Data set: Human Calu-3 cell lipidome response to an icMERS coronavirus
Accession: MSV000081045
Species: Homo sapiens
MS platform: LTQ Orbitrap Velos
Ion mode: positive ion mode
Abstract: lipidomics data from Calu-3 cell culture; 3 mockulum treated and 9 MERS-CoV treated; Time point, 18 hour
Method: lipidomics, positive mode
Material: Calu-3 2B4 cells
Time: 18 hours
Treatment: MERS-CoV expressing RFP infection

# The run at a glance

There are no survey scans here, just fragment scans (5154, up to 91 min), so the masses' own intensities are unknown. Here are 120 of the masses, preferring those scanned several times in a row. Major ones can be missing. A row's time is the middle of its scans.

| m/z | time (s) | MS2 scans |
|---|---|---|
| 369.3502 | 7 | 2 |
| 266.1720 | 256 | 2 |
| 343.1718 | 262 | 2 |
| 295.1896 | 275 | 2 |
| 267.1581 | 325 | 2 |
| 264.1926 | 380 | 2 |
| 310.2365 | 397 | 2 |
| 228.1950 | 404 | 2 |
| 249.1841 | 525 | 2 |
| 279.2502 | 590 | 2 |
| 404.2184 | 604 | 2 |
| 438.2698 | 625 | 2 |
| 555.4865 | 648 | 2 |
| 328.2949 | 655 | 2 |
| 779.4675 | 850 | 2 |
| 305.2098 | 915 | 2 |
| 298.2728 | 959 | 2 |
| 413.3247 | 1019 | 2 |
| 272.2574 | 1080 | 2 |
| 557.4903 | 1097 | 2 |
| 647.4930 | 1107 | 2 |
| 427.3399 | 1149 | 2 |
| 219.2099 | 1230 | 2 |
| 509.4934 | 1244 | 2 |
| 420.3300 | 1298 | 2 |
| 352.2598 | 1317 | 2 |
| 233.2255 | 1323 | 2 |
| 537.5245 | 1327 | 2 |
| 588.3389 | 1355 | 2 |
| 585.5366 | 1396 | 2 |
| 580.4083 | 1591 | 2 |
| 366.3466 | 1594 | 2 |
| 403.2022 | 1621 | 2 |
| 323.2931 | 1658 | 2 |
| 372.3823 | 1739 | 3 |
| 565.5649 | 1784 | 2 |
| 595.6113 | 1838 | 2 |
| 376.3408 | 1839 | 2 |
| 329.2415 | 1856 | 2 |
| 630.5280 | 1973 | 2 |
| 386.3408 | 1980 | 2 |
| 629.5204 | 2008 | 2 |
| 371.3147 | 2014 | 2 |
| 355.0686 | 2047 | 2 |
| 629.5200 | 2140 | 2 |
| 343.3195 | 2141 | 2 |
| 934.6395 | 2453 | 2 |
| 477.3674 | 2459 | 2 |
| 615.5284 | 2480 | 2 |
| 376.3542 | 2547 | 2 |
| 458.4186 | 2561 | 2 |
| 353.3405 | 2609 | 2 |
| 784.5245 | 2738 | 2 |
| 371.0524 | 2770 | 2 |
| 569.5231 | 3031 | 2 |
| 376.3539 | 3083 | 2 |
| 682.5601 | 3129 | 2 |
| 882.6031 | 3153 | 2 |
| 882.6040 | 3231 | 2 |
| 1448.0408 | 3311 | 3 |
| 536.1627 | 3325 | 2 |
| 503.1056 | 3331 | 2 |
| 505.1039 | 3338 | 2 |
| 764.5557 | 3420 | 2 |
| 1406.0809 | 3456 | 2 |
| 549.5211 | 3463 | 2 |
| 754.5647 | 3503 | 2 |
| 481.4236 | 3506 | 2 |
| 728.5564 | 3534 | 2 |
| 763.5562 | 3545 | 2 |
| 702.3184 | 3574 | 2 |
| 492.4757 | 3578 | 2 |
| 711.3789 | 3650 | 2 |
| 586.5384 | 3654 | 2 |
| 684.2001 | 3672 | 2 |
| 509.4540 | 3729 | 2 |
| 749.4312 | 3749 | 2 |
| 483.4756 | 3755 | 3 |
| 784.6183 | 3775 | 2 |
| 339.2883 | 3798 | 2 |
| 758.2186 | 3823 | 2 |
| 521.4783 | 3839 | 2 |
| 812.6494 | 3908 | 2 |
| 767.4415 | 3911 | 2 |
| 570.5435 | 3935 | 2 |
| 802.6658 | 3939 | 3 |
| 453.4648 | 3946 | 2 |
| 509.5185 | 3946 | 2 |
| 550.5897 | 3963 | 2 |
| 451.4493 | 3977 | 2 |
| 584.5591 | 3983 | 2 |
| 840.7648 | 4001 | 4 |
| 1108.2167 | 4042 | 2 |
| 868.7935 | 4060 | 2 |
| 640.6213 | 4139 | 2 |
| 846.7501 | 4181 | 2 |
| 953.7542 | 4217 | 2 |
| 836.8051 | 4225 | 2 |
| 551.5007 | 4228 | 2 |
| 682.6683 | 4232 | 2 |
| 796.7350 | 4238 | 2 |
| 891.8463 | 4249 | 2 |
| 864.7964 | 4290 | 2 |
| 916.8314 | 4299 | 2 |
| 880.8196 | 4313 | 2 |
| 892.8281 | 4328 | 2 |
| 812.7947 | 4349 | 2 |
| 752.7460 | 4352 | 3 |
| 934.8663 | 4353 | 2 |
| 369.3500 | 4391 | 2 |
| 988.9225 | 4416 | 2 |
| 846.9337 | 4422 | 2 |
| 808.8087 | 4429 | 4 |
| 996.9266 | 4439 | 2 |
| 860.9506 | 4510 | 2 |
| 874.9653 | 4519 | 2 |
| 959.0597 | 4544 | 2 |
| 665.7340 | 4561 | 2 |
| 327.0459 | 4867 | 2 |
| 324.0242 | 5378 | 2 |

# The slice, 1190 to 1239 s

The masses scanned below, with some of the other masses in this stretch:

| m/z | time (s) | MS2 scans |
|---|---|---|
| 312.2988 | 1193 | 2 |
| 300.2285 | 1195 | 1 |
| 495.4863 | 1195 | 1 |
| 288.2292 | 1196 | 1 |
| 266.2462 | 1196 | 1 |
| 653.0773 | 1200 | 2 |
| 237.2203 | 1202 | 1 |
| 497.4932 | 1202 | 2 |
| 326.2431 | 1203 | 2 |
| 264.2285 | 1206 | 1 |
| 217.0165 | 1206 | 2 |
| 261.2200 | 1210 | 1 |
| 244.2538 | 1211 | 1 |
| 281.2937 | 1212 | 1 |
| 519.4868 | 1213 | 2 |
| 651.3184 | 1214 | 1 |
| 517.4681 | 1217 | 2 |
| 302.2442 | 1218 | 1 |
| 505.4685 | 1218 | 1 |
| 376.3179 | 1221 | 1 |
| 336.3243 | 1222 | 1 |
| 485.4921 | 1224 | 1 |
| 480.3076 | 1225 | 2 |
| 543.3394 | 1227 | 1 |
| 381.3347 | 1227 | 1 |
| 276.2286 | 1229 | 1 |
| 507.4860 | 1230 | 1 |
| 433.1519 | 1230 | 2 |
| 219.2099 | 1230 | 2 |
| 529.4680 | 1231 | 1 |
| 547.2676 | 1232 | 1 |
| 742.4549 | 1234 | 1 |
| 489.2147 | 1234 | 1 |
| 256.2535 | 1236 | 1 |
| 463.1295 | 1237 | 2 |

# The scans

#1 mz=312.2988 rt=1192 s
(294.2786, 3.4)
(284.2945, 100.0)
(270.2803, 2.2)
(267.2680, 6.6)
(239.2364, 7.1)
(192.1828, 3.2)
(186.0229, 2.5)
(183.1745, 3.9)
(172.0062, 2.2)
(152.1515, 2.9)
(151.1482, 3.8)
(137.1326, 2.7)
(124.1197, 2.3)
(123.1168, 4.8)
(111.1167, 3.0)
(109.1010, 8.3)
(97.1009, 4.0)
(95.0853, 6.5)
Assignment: Fragments with one fitting formula: 109.1010 C8H13+, 95.0853 C7H11+. Formula candidates: C18H38N3O+ 0.13. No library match.

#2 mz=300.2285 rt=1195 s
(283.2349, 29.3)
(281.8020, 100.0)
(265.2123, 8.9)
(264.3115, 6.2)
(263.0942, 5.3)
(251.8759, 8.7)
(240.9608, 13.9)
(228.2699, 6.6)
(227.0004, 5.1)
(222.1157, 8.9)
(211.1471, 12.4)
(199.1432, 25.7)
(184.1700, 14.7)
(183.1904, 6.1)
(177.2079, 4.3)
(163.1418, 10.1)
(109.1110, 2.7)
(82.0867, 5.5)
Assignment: The ion is C18H31NNaO+. Another ion of the same compound would help confirm this. Much of the strong signal is not assigned to this ion.

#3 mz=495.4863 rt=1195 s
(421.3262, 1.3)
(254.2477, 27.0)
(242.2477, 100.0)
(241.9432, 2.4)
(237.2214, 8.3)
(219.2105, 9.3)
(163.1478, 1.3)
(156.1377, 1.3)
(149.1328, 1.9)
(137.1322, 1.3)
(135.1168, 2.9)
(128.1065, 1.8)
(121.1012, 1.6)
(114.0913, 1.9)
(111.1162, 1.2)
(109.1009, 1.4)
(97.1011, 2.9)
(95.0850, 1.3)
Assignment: Ion formula probably C31H63N2O2+. Estimated probability 0.80.
Chance of each structure for C31H62N2O2 [M+H]+: N-[(pentadecanoylamino)methyl]pentadecanamide, CCCCCCCCCCCCCCC(=O)NCNC(=O)CCCCCCCCCCCCCC (24%); something else (76%)
Assigned peaks: m/z 219.2105 C16H27+; m/z 237.2214 C16H29O+; m/z 242.2477 C15H32NO+; m/z 254.2477 C16H32NO+

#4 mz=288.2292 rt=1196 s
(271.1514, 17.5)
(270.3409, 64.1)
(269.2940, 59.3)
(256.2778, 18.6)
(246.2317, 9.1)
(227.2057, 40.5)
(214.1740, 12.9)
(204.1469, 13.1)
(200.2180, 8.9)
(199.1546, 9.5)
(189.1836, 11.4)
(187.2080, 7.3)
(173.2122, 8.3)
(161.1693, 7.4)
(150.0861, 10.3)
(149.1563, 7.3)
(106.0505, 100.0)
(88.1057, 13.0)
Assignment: The ion is C17H31NNaO+. Another ion of the same compound would help confirm this. Much of the strong signal is not assigned to this ion.

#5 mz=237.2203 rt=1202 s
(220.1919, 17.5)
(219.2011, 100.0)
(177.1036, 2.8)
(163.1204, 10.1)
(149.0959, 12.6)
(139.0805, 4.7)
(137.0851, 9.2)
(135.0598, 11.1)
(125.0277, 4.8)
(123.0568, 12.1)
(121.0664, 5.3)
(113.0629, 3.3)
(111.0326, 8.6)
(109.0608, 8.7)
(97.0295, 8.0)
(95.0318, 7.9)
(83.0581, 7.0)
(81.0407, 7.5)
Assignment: The ion is C16H29O+. This scan alone may not settle the call. Much of the strong signal is not assigned to this ion.

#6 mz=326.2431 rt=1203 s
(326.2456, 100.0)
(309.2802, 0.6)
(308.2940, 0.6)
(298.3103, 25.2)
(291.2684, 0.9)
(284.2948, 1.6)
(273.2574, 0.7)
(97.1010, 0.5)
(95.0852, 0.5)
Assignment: The ion is C20H33NNaO+. Another ion of the same compound would help confirm this.

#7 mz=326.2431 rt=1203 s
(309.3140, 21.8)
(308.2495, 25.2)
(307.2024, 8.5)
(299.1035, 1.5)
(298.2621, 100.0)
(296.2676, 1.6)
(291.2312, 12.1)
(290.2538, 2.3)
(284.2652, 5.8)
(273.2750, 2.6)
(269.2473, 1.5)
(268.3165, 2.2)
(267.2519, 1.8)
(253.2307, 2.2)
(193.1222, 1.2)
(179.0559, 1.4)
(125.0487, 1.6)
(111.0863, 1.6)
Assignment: Ion formula probably C20H33NNaO+. Another ion of the same compound would help confirm this. Much of the strong signal is not assigned to this ion.

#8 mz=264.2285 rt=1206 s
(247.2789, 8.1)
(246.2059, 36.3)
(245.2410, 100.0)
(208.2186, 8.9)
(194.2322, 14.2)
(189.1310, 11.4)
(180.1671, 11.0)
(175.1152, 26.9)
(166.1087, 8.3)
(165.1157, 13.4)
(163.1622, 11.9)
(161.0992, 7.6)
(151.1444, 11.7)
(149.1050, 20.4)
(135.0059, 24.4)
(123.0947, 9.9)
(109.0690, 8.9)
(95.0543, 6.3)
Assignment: Ion formula probably C15H31NNaO+. Another ion of the same compound would help confirm this. Much of the strong signal is not assigned to this ion.

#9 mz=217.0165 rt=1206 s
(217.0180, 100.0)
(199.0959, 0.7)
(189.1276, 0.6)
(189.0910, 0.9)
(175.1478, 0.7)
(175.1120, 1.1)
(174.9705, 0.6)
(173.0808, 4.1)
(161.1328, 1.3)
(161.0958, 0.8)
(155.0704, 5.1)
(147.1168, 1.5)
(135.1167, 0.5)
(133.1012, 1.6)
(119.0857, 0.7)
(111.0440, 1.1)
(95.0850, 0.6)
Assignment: Mass differences fit C3H6 to 174.9705. Fragments with one fitting formula: 111.0440 C6H7O2+. Formula: undetermined. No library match.

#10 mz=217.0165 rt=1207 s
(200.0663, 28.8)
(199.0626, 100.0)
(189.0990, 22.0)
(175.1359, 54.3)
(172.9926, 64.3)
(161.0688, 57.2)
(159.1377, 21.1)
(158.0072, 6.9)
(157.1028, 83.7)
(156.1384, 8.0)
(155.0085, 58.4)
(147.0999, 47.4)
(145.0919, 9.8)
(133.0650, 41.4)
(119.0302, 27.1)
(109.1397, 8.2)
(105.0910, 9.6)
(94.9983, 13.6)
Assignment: Formula: undetermined. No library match.

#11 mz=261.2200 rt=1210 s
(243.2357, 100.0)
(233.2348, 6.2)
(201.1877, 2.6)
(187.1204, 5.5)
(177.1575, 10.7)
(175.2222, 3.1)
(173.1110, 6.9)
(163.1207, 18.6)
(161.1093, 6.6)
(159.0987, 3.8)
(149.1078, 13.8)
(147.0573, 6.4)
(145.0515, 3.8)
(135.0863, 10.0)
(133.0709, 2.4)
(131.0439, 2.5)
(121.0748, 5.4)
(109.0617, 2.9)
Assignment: The ion is C18H29O+. This scan alone may not settle the call. Much of the strong signal is not assigned to this ion.

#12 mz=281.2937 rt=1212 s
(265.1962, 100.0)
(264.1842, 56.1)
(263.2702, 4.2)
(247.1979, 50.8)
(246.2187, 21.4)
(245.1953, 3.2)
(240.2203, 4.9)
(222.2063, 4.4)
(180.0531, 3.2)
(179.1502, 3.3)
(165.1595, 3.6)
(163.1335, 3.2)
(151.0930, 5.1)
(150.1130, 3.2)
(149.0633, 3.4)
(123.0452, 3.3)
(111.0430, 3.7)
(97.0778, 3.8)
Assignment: Ion formula probably C18H37N2+. This scan alone may not settle the call. Much of the strong signal is not assigned to this ion.

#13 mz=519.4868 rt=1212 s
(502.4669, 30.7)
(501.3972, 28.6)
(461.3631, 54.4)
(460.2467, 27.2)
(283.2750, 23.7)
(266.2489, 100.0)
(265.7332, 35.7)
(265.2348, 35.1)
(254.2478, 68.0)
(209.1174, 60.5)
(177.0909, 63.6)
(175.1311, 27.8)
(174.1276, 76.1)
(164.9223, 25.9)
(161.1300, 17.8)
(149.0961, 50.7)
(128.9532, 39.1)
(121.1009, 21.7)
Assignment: Fragments with one fitting formula: 174.1276 C12H16N+, 149.0961 C10H13O+, 121.1009 C9H13+. Formula candidates: C33H63N2O2+ 0.35. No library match.

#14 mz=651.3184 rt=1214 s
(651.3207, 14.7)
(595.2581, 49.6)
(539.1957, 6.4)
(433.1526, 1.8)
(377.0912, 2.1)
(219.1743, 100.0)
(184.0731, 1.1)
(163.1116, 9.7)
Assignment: Mass differences fit C4H8 to 595.2581. Formula candidates: C30H51O15+ 0.56. If right, neutral C30H50O15, [M+H]+. Under C30H51O15+: fragment formulas: 595.2581 C26H43O15+, 539.1957 C22H35O15+, 219.1743 C15H23O+, 163.1116 C11H15O+. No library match.

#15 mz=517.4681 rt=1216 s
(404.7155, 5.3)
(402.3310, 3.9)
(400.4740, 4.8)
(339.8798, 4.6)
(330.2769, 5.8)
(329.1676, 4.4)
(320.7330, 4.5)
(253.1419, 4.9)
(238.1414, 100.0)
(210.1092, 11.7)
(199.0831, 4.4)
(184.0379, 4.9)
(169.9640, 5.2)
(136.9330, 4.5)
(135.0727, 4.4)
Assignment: Ion formula probably C31H62N2NaO2+. Another ion of the same compound would help confirm this. Much of the strong signal is not assigned to this ion.

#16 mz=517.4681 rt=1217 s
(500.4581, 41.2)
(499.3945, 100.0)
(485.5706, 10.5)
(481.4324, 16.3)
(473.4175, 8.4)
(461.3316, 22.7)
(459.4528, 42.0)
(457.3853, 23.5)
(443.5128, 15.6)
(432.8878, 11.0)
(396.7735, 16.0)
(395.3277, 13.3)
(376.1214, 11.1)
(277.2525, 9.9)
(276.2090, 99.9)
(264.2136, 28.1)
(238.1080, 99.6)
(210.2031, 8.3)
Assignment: Ion formula probably C31H62N2NaO2+. Another ion of the same compound would help confirm this.

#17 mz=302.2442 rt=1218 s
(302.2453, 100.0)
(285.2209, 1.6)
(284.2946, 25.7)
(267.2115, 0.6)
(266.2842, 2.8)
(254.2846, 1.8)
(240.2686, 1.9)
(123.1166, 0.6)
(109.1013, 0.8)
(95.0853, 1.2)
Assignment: The ion is C18H33NNaO+. Another ion of the same compound would help confirm this.

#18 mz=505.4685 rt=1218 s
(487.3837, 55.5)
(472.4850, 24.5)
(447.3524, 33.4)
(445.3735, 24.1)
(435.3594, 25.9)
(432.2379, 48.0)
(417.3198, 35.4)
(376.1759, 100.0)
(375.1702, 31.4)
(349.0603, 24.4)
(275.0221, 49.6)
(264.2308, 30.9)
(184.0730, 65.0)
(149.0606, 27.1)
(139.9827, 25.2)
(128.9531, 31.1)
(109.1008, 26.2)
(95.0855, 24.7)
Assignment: Fragments with one fitting formula: 109.1008 C8H13+, 95.0855 C7H11+. Formula: undetermined. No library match.

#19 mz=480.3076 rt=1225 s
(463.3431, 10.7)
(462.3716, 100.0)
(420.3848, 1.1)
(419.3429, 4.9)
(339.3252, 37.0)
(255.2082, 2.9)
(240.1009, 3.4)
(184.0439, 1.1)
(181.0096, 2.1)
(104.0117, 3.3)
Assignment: The ion is C23H47NO7P+. This scan alone may not settle the call. Much of the strong signal is not assigned to this ion.

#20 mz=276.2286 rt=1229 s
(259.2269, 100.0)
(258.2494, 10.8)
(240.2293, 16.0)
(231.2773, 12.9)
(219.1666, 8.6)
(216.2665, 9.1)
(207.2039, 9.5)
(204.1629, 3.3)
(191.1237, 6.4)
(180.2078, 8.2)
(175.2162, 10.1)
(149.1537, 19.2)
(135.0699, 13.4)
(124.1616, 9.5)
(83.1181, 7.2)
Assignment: Likely the lipid FA 16:1 amide (C16H31NO, [M+Na]+). Another ion of the same compound would help confirm this. Estimated probability 0.85.

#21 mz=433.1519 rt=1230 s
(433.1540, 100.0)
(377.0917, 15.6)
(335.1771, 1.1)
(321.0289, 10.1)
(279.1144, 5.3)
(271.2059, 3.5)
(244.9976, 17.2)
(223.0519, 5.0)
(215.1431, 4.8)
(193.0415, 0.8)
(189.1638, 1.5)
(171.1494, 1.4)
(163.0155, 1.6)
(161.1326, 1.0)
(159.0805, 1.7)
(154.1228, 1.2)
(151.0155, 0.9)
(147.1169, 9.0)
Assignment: Mass differences fit C4H8 to 377.0917. Fragments with one fitting formula: 171.1494 C9H19N2O+, 161.1326 C12H17+, 154.1228 C9H16NO+, 147.1169 C11H15+. Formula candidates: C24H27NaO4P+ 0.13. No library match.

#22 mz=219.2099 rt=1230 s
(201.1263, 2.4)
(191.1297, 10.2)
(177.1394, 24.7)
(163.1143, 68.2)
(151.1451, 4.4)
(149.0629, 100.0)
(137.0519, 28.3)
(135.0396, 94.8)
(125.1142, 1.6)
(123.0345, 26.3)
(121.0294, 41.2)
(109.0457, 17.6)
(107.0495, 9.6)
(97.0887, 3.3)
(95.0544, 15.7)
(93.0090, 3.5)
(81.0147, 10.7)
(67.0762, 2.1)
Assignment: The ion is C16H27+. This scan alone may not settle the call. Much of the strong signal is not assigned to this ion.

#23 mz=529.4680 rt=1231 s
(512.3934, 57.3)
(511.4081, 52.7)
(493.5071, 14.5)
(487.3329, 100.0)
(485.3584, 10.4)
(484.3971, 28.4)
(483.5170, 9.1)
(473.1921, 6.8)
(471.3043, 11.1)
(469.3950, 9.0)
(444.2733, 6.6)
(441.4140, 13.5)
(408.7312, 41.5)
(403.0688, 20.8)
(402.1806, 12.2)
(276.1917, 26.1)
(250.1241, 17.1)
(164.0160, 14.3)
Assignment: Ion formula probably C32H62N2NaO2+. Another ion of the same compound would help confirm this. Much of the strong signal is not assigned to this ion.

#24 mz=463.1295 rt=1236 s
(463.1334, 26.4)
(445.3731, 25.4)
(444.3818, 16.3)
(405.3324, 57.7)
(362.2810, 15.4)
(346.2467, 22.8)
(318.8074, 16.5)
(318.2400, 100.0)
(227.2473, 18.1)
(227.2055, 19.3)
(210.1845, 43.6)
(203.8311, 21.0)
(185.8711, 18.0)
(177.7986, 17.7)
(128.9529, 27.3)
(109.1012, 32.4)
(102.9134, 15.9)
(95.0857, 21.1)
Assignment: Fragments with one fitting formula: 109.1012 C8H13+, 95.0857 C7H11+. Formula: undetermined. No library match.

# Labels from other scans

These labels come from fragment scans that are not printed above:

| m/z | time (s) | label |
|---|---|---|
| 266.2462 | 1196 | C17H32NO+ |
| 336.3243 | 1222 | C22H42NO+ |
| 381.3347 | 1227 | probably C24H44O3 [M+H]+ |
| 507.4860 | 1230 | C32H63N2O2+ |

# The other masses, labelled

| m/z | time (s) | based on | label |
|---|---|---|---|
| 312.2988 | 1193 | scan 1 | not assigned |
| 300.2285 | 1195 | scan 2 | probably C18H31NNaO+ (the spectrum may be mixed) |
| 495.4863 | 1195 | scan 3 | tentatively C31H63N2O2+ |
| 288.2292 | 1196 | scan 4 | probably C17H31NNaO+ (the spectrum may be mixed) |
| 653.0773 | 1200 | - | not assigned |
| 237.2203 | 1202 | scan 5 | probably C16H29O+ (the spectrum may be mixed) |
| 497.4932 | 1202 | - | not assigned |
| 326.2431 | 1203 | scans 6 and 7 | probably C20H33NNaO+ |
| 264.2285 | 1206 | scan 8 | tentatively C15H31NNaO+ (the spectrum may be mixed) |
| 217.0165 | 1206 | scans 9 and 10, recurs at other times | not assigned (perhaps background, or a peak's tail) |
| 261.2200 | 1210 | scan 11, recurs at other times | probably C18H29O+ (the spectrum may be mixed) (perhaps background, or a peak's tail) |
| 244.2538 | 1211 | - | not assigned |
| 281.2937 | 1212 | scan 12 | tentatively C18H37N2+ (the spectrum may be mixed) |
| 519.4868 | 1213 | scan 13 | not assigned |
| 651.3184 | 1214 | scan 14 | not assigned |
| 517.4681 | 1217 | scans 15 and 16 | tentatively C31H62N2NaO2+ (the spectrum may be mixed) |
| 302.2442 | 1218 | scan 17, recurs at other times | probably C18H33NNaO+ (perhaps background, or a peak's tail) |
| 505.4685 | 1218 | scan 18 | not assigned |
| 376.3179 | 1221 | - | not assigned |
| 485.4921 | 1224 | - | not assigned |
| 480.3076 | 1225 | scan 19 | probably C23H47NO7P+ (the spectrum may be mixed) |
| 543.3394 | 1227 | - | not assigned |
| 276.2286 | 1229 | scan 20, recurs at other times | likely FA 16:1 amide, C16H31NO [M+Na]+, usually a lab contaminant (perhaps background, or a peak's tail) |
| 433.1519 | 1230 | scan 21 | not assigned |
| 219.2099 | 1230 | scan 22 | probably C16H27+ (the spectrum may be mixed) |
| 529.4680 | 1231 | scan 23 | tentatively C32H62N2NaO2+ (the spectrum may be mixed) |
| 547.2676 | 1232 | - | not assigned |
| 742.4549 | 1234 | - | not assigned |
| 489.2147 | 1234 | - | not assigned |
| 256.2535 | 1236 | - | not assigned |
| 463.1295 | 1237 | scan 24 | not assigned |